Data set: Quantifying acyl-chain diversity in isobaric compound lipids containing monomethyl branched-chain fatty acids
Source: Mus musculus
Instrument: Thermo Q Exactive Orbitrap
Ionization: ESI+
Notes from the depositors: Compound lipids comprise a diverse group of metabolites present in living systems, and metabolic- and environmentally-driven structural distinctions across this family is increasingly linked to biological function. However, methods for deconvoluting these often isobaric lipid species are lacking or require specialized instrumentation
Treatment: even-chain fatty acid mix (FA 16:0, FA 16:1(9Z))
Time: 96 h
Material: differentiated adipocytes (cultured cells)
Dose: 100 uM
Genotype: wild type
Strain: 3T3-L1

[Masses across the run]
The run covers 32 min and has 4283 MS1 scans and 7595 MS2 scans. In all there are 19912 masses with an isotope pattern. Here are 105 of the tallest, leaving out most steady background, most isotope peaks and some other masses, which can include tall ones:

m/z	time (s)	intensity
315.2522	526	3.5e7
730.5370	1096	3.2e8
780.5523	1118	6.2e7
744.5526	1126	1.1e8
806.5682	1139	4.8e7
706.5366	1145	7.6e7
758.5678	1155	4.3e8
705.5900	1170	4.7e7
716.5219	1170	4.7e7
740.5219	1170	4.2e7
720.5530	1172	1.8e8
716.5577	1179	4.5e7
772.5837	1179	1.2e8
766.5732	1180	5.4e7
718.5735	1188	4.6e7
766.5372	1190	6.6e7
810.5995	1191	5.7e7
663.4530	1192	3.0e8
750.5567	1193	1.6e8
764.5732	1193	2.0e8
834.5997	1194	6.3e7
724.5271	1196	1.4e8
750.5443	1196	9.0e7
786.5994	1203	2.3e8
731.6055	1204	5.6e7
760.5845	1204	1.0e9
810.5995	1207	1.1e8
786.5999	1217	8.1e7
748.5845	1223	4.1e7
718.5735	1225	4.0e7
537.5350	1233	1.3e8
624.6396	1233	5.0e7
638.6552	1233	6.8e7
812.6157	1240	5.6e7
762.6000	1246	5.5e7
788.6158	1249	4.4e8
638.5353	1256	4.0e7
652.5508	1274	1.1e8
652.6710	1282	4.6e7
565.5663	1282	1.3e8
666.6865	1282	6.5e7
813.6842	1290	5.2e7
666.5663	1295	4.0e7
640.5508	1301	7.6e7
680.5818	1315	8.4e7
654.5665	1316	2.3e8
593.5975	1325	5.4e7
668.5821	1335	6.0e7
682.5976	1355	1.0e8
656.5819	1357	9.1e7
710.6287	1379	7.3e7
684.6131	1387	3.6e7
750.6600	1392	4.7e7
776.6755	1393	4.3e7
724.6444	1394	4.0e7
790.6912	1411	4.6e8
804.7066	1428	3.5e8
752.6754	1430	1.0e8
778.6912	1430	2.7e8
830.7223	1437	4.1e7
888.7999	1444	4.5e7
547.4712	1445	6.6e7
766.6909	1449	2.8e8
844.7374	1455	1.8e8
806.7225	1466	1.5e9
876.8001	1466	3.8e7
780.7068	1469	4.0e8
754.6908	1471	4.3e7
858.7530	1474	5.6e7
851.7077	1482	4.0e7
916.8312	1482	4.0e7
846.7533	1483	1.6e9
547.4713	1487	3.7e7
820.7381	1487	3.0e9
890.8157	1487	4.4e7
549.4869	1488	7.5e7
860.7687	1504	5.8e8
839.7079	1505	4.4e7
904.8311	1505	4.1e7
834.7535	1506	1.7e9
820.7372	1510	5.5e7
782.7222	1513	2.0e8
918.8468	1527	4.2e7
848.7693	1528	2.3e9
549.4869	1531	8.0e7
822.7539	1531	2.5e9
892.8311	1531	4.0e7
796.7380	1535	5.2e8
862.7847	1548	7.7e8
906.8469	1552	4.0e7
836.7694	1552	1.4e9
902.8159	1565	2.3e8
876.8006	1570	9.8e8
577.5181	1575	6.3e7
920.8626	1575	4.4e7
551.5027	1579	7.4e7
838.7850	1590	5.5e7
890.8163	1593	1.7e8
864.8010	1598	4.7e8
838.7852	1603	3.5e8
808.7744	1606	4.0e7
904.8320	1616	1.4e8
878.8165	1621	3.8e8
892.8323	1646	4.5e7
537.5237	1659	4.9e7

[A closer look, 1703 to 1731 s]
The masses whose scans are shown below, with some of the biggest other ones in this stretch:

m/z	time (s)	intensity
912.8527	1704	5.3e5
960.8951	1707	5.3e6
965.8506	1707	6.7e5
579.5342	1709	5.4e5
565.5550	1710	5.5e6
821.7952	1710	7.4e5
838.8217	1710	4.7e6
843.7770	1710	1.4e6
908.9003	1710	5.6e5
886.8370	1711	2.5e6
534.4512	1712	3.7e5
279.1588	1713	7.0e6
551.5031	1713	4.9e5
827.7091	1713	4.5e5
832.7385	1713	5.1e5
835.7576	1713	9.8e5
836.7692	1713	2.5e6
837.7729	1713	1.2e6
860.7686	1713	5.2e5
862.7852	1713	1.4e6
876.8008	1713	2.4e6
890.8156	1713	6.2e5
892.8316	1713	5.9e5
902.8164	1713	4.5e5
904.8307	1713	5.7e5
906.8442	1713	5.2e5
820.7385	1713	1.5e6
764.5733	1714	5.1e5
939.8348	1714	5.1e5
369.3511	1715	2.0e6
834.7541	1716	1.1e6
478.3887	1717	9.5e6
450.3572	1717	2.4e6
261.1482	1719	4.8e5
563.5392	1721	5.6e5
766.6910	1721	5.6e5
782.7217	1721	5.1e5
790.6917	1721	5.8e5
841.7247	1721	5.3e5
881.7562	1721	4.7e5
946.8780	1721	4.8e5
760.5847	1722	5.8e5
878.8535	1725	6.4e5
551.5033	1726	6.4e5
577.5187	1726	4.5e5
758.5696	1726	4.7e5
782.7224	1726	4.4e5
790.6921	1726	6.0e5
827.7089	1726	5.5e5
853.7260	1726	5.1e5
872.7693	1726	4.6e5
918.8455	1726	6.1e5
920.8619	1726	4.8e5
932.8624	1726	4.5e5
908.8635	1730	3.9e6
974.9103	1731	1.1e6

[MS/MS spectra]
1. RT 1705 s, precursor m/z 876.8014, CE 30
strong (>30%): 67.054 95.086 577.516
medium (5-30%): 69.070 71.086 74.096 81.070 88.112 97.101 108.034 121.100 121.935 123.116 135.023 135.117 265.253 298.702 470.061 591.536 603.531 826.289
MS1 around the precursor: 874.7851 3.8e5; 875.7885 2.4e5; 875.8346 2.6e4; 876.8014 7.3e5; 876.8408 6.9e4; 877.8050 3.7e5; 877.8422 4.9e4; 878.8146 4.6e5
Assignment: Composition C55H106NO6+; not identified further.
Peak assignments:
  67.054: C5H7+
  69.070: C5H9+
  71.086: C5H11+
  81.070: C6H9+
  95.086: C7H11+
  97.101: C7H13+
  121.100: C9H13+
  123.116: C9H15+
  135.117: C10H15+
  577.516: C37H69O4+
  603.531: C39H71O4+

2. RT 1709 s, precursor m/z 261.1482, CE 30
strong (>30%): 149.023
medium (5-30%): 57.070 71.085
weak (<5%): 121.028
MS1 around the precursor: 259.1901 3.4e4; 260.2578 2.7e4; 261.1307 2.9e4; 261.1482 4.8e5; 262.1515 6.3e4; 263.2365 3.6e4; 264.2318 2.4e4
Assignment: Composition C16H21O3+; not identified further. Likely class: Benzene and substituted derivatives.
Peak assignments:
  57.070: C4H9+
  71.085: C5H11+ (loss of C11H10O3)
  121.028: C7H5O2+ (loss of C9H16O)
  149.023: C8H5O3+ (loss of C8H16)

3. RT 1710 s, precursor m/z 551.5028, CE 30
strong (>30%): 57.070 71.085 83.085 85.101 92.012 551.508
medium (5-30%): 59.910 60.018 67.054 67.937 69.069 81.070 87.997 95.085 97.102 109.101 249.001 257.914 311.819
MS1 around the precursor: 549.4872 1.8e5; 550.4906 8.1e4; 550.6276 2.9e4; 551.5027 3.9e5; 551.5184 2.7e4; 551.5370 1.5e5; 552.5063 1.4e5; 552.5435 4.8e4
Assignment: Best ion formula, uncertain: C35H67O4+.
Peak assignments:
  57.070: C4H9+
  67.054: C5H7+
  69.069: C5H9+
  71.085: C5H11+
  81.070: C6H9+
  83.085: C6H11+
  85.101: C6H13+
  95.085: C7H11+
  97.102: C7H13+
  109.101: C8H13+
  551.508: C35H67O4+ precursor

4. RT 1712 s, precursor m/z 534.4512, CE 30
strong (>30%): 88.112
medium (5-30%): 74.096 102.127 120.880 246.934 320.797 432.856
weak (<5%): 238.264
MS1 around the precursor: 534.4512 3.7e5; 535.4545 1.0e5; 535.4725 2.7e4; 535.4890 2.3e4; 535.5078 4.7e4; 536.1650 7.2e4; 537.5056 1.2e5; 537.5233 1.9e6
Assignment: Tentative formulas, best first: C33H60NO4+, score 0.75. Assuming C33H60NO4+: assigned ions: 102.127 C6H16N+, 88.112 C5H14N+, 74.096 C4H12N+. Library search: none.

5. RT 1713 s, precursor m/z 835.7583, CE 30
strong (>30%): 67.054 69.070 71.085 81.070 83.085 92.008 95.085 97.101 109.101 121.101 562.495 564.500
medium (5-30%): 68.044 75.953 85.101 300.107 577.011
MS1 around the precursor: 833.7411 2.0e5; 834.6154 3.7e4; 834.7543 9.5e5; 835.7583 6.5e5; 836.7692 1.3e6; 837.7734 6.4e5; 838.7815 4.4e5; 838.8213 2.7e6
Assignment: Best ion formula, uncertain: C52H100NO6+.

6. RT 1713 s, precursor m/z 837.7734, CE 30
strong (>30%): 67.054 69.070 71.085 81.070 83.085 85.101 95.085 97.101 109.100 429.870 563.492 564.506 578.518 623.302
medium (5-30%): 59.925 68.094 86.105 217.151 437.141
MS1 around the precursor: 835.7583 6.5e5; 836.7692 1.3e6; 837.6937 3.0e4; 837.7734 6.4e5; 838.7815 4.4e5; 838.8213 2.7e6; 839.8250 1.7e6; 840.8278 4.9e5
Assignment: Best ion formula, uncertain: C52H102NO6+.

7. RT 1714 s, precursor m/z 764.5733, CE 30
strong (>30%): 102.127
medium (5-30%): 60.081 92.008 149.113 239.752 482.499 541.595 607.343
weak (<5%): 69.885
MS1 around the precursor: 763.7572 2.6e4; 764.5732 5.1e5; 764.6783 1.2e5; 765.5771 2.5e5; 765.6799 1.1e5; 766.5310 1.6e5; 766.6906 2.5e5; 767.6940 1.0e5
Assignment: Small ions: 102.127 C6H16N+, 60.081 C3H10N+. No formula scored well. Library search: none.

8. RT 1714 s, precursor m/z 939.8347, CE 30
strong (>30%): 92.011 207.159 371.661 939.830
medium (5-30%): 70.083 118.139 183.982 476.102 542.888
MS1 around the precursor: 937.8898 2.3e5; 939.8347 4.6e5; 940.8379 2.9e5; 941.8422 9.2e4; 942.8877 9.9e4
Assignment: Best ion formula, uncertain: C59H112NaO6+. Another ion of the same compound would help confirm this.

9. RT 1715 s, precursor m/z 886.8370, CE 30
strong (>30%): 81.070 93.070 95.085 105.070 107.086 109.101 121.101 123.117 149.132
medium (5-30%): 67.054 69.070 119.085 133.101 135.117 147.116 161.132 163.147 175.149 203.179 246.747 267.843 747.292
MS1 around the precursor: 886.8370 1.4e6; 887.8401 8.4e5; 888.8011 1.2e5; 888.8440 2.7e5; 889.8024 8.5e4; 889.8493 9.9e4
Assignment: Best ion formula, uncertain: C61H108NO2+.
Peak assignments:
  67.054: C5H7+
  69.070: C5H9+
  81.070: C6H9+
  93.070: C7H9+
  95.085: C7H11+
  105.070: C8H9+
  107.086: C8H11+
  109.101: C8H13+
  119.085: C9H11+
  121.101: C9H13+
  123.117: C9H15+
  133.101: C10H13+
  135.117: C10H15+
  147.116: C11H15+
  149.132: C11H17+
  161.132: C12H17+
  163.147: C12H19+
  175.149: C13H19+
  203.179: C15H23+

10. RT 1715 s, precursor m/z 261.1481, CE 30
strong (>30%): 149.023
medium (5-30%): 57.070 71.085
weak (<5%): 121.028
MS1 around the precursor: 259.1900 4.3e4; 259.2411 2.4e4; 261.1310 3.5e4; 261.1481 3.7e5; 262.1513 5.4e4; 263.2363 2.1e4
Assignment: Composition C16H21O3+; not identified further. Likely class: Benzene and substituted derivatives.
Peak assignments:
  57.070: C4H9+
  71.085: C5H11+ (loss of C11H10O3)
  149.023: C8H5O3+ (loss of C8H16)

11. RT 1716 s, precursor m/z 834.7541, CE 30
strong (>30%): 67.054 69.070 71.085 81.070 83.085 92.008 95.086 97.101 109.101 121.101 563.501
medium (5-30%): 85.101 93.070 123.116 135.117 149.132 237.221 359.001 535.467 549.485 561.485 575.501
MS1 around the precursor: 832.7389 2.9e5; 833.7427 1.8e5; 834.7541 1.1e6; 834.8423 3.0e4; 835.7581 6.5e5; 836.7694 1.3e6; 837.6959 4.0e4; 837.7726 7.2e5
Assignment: Lipid: TG 49:2 (C52H96O6, [M+NH4]+).
Peak assignments:
  67.054: C5H7+
  69.070: C5H9+
  71.085: C5H11+
  81.070: C6H9+
  83.085: C6H11+
  85.101: C6H13+
  93.070: C7H9+
  95.086: C7H11+
  97.101: C7H13+
  109.101: C8H13+
  121.101: C9H13+
  123.116: C9H15+
  135.117: C10H15+
  149.132: C11H17+
  237.221: C16H29O+
  549.485: C35H65O4+
  561.485: C36H65O4+
  563.501: C36H67O4+
  575.501: C37H67O4+

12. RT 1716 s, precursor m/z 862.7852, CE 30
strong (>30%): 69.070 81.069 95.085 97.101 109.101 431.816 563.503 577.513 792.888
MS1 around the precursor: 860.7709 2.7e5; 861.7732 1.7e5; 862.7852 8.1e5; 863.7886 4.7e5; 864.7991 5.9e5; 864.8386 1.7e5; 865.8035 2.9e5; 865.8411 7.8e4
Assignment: C54H104NO6+; most likely C54H100O6 as [M+NH4]+. No structure assigned. Likely class: Glycerolipids.
Peak assignments:
  69.070: C5H9+
  81.069: C6H9+
  95.085: C7H11+
  97.101: C7H13+
  109.101: C8H13+
  563.503: C36H67O4+

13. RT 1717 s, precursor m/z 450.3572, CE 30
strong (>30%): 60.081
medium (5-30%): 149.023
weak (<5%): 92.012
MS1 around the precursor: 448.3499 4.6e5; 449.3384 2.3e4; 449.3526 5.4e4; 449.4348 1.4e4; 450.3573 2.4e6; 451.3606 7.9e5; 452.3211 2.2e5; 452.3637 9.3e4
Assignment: Best ion formula, uncertain: C27H48NO4+.
Peak assignments:
  60.081: C3H10N+
  149.023: C8H5O3+

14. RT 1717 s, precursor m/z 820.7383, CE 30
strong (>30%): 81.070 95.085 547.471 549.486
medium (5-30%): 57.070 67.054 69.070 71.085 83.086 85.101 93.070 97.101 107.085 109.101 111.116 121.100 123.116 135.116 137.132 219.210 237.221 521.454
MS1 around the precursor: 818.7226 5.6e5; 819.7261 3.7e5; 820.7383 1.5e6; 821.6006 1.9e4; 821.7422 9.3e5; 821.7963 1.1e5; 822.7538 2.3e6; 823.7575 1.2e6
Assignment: [M+NH4]+ of TG 48:2, C51H94O6 (rule-based lipid annotation).
Peak assignments:
  57.070: C4H9+
  67.054: C5H7+
  69.070: C5H9+
  71.085: C5H11+
  81.070: C6H9+
  83.086: C6H11+
  85.101: C6H13+
  93.070: C7H9+
  95.085: C7H11+
  97.101: C7H13+
  107.085: C8H11+
  109.101: C8H13+
  111.116: C8H15+
  121.100: C9H13+
  123.116: C9H15+
  135.116: C10H15+
  137.132: C10H17+
  219.210: C16H27+
  237.221: C16H29O+
  521.454: C33H61O4+
  547.471: C35H63O4+
  549.486: C35H65O4+

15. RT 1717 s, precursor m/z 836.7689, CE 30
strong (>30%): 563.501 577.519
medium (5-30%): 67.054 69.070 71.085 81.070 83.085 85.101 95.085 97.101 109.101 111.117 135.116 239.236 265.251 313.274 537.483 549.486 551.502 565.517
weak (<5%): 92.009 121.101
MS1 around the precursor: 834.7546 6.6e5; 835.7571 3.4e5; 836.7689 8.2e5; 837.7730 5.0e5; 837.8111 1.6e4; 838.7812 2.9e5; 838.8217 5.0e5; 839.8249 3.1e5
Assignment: triacylglycerol; TG 49:1; C52H98O6; [M+NH4]+.
Peak assignments:
  67.054: C5H7+
  69.070: C5H9+
  71.085: C5H11+
  81.070: C6H9+
  83.085: C6H11+
  85.101: C6H13+
  95.085: C7H11+
  97.101: C7H13+
  109.101: C8H13+
  111.117: C8H15+
  121.101: C9H13+
  135.116: C10H15+
  239.236: C16H31O+
  265.251: C18H33O+
  313.274: C19H37O3+
  549.486: C35H65O4+
  551.502: C35H67O4+
  563.501: C36H67O4+
  565.517: C36H69O4+
  577.519: C37H69O4+

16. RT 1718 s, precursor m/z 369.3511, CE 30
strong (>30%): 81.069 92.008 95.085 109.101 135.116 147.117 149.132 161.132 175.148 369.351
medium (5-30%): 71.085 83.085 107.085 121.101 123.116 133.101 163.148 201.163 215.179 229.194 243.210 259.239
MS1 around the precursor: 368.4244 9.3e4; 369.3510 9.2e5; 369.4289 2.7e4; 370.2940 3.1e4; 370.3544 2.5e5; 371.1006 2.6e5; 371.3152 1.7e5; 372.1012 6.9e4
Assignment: Composition C27H45+; not identified further. Likely class: Steroids and steroid derivatives.
Peak assignments:
  71.085: C5H11+
  81.069: C6H9+
  83.085: C6H11+
  95.085: C7H11+
  107.085: C8H11+
  109.101: C8H13+
  121.101: C9H13+
  123.116: C9H15+
  133.101: C10H13+
  135.116: C10H15+
  147.117: C11H15+
  149.132: C11H17+
  161.132: C12H17+
  163.148: C12H19+
  175.148: C13H19+ (loss of C14H26)
  201.163: C15H21+ (loss of C12H24)
  215.179: C16H23+ (loss of C11H22)
  229.194: C17H25+ (loss of C10H20)
  243.210: C18H27+ (loss of C9H18)
  369.351: C27H45+ precursor

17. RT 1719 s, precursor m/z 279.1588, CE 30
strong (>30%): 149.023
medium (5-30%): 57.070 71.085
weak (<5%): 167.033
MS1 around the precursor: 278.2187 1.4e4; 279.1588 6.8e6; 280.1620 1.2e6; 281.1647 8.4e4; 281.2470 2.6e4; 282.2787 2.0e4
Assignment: [M+H]+ of C16H22O4; best candidate, uncertain: MEHP, CCCCC(CC)COC(=O)c1ccccc1C(=O)O. Likely class: Benzene and substituted derivatives.
Peak assignments:
  57.070: C4H9+
  71.085: C5H11+
  149.023: C8H5O3+ (loss of C8H18O)
Ranked candidates for C16H22O4 [M+H]+:
  MEHP, CCCCC(CC)COC(=O)c1ccccc1C(=O)O (66%)
  Octyl hydrogen phthalate, CCCCCCCCOC(=O)c1ccccc1C(=O)O (4%)
  none of these (30%)

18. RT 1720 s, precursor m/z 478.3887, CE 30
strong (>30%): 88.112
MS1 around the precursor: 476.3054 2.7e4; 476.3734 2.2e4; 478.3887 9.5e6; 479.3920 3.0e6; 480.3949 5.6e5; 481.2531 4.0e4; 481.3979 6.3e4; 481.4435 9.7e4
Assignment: Best ion formula, uncertain: C29H52NO4+.
Peak assignments:
  88.112: C5H14N+

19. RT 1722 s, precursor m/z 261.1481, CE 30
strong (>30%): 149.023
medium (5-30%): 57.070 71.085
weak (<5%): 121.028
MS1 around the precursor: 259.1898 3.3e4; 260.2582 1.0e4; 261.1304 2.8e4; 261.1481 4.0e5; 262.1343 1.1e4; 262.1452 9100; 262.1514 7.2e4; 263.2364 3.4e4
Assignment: Composition C16H21O3+; not identified further. Likely class: Benzene and substituted derivatives.
Peak assignments:
  57.070: C4H9+
  71.085: C5H11+ (loss of C11H10O3)
  149.023: C8H5O3+ (loss of C8H16)

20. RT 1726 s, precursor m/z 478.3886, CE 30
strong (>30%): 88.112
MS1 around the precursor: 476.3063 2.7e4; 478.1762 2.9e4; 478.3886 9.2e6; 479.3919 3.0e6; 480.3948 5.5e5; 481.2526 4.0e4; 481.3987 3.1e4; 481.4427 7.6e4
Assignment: Best ion formula, uncertain: C29H52NO4+.
Peak assignments:
  88.112: C5H14N+

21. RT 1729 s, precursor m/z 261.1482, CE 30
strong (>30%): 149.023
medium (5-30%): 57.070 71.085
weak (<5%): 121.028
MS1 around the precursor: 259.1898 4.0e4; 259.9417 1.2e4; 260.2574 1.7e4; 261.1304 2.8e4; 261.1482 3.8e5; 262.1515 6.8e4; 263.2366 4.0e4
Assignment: Composition C16H21O3+; not identified further. Likely class: Benzene and substituted derivatives.
Peak assignments:
  57.070: C4H9+
  71.085: C5H11+ (loss of C11H10O3)
  149.023: C8H5O3+ (loss of C8H16)

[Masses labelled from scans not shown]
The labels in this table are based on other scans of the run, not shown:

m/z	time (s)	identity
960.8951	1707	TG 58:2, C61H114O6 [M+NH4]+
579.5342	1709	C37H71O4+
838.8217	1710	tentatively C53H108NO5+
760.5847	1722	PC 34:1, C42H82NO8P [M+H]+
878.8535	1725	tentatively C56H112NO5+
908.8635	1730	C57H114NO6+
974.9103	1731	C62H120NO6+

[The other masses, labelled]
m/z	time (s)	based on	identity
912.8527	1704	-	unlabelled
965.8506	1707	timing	probably [M+Na]+ of the molecule that gives 960.8951 (TG 58:2)
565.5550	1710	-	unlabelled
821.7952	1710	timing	probably [M+H]+ of the molecule that gives 838.8217 (tentatively C53H104O5)
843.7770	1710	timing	probably [M+Na]+ of the molecule that gives 838.8217 (tentatively C53H104O5)
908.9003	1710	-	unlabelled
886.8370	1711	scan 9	tentatively C61H108NO2+
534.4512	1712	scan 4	unlabelled
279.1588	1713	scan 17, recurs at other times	tentatively MEHP, C16H22O4 [M+H]+, usually a lab contaminant (perhaps background, or a peak's tail)
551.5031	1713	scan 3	tentatively C35H67O4+
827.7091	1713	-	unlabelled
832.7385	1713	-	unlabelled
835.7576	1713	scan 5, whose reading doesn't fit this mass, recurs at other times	unlabelled (perhaps background, or a peak's tail)
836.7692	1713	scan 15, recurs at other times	TG 49:1, C52H98O6 [M+NH4]+ (perhaps background, or a peak's tail)
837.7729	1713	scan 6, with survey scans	probably an isotope peak of 836.7692
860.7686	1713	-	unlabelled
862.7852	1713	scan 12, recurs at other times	probably C54H100O6 [M+NH4]+ (perhaps background, or a peak's tail)
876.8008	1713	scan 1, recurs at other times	C55H106NO6+ (perhaps background, or a peak's tail)
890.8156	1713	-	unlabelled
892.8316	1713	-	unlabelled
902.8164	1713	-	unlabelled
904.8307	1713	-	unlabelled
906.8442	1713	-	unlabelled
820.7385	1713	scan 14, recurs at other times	TG 48:2, C51H94O6 [M+NH4]+ (perhaps background, or a peak's tail)
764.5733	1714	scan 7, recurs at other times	unlabelled (perhaps background, or a peak's tail)
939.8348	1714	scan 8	tentatively C59H112NaO6+
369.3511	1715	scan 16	C27H45+
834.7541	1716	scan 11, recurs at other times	TG 49:2, C52H96O6 [M+NH4]+ (perhaps background, or a peak's tail)
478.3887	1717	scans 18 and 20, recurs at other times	tentatively C29H52NO4+ (perhaps background, or a peak's tail)
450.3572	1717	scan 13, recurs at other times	tentatively C27H48NO4+ (perhaps background, or a peak's tail)
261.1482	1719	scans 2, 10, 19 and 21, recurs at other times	C16H21O3+ (perhaps background, or a peak's tail)
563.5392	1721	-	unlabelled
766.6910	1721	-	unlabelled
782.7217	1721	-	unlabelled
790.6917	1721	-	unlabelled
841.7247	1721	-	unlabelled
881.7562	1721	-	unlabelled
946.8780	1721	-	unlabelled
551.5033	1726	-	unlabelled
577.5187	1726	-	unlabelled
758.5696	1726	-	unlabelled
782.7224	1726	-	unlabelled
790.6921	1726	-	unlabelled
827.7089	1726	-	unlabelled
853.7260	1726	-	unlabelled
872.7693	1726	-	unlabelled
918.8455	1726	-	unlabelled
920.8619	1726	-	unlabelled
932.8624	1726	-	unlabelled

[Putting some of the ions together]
- At 1707 s, 2 masses probably come from one molecule, TG 58:2 (C61H114O6): 960.8951 [M+NH4]+ and 965.8506 [M+Na]+.
- At 1710 s, 3 masses probably come from one molecule, C53H104O5: 838.8217 [M+NH4]+, 821.7952 [M+H]+ and 843.7770 [M+Na]+.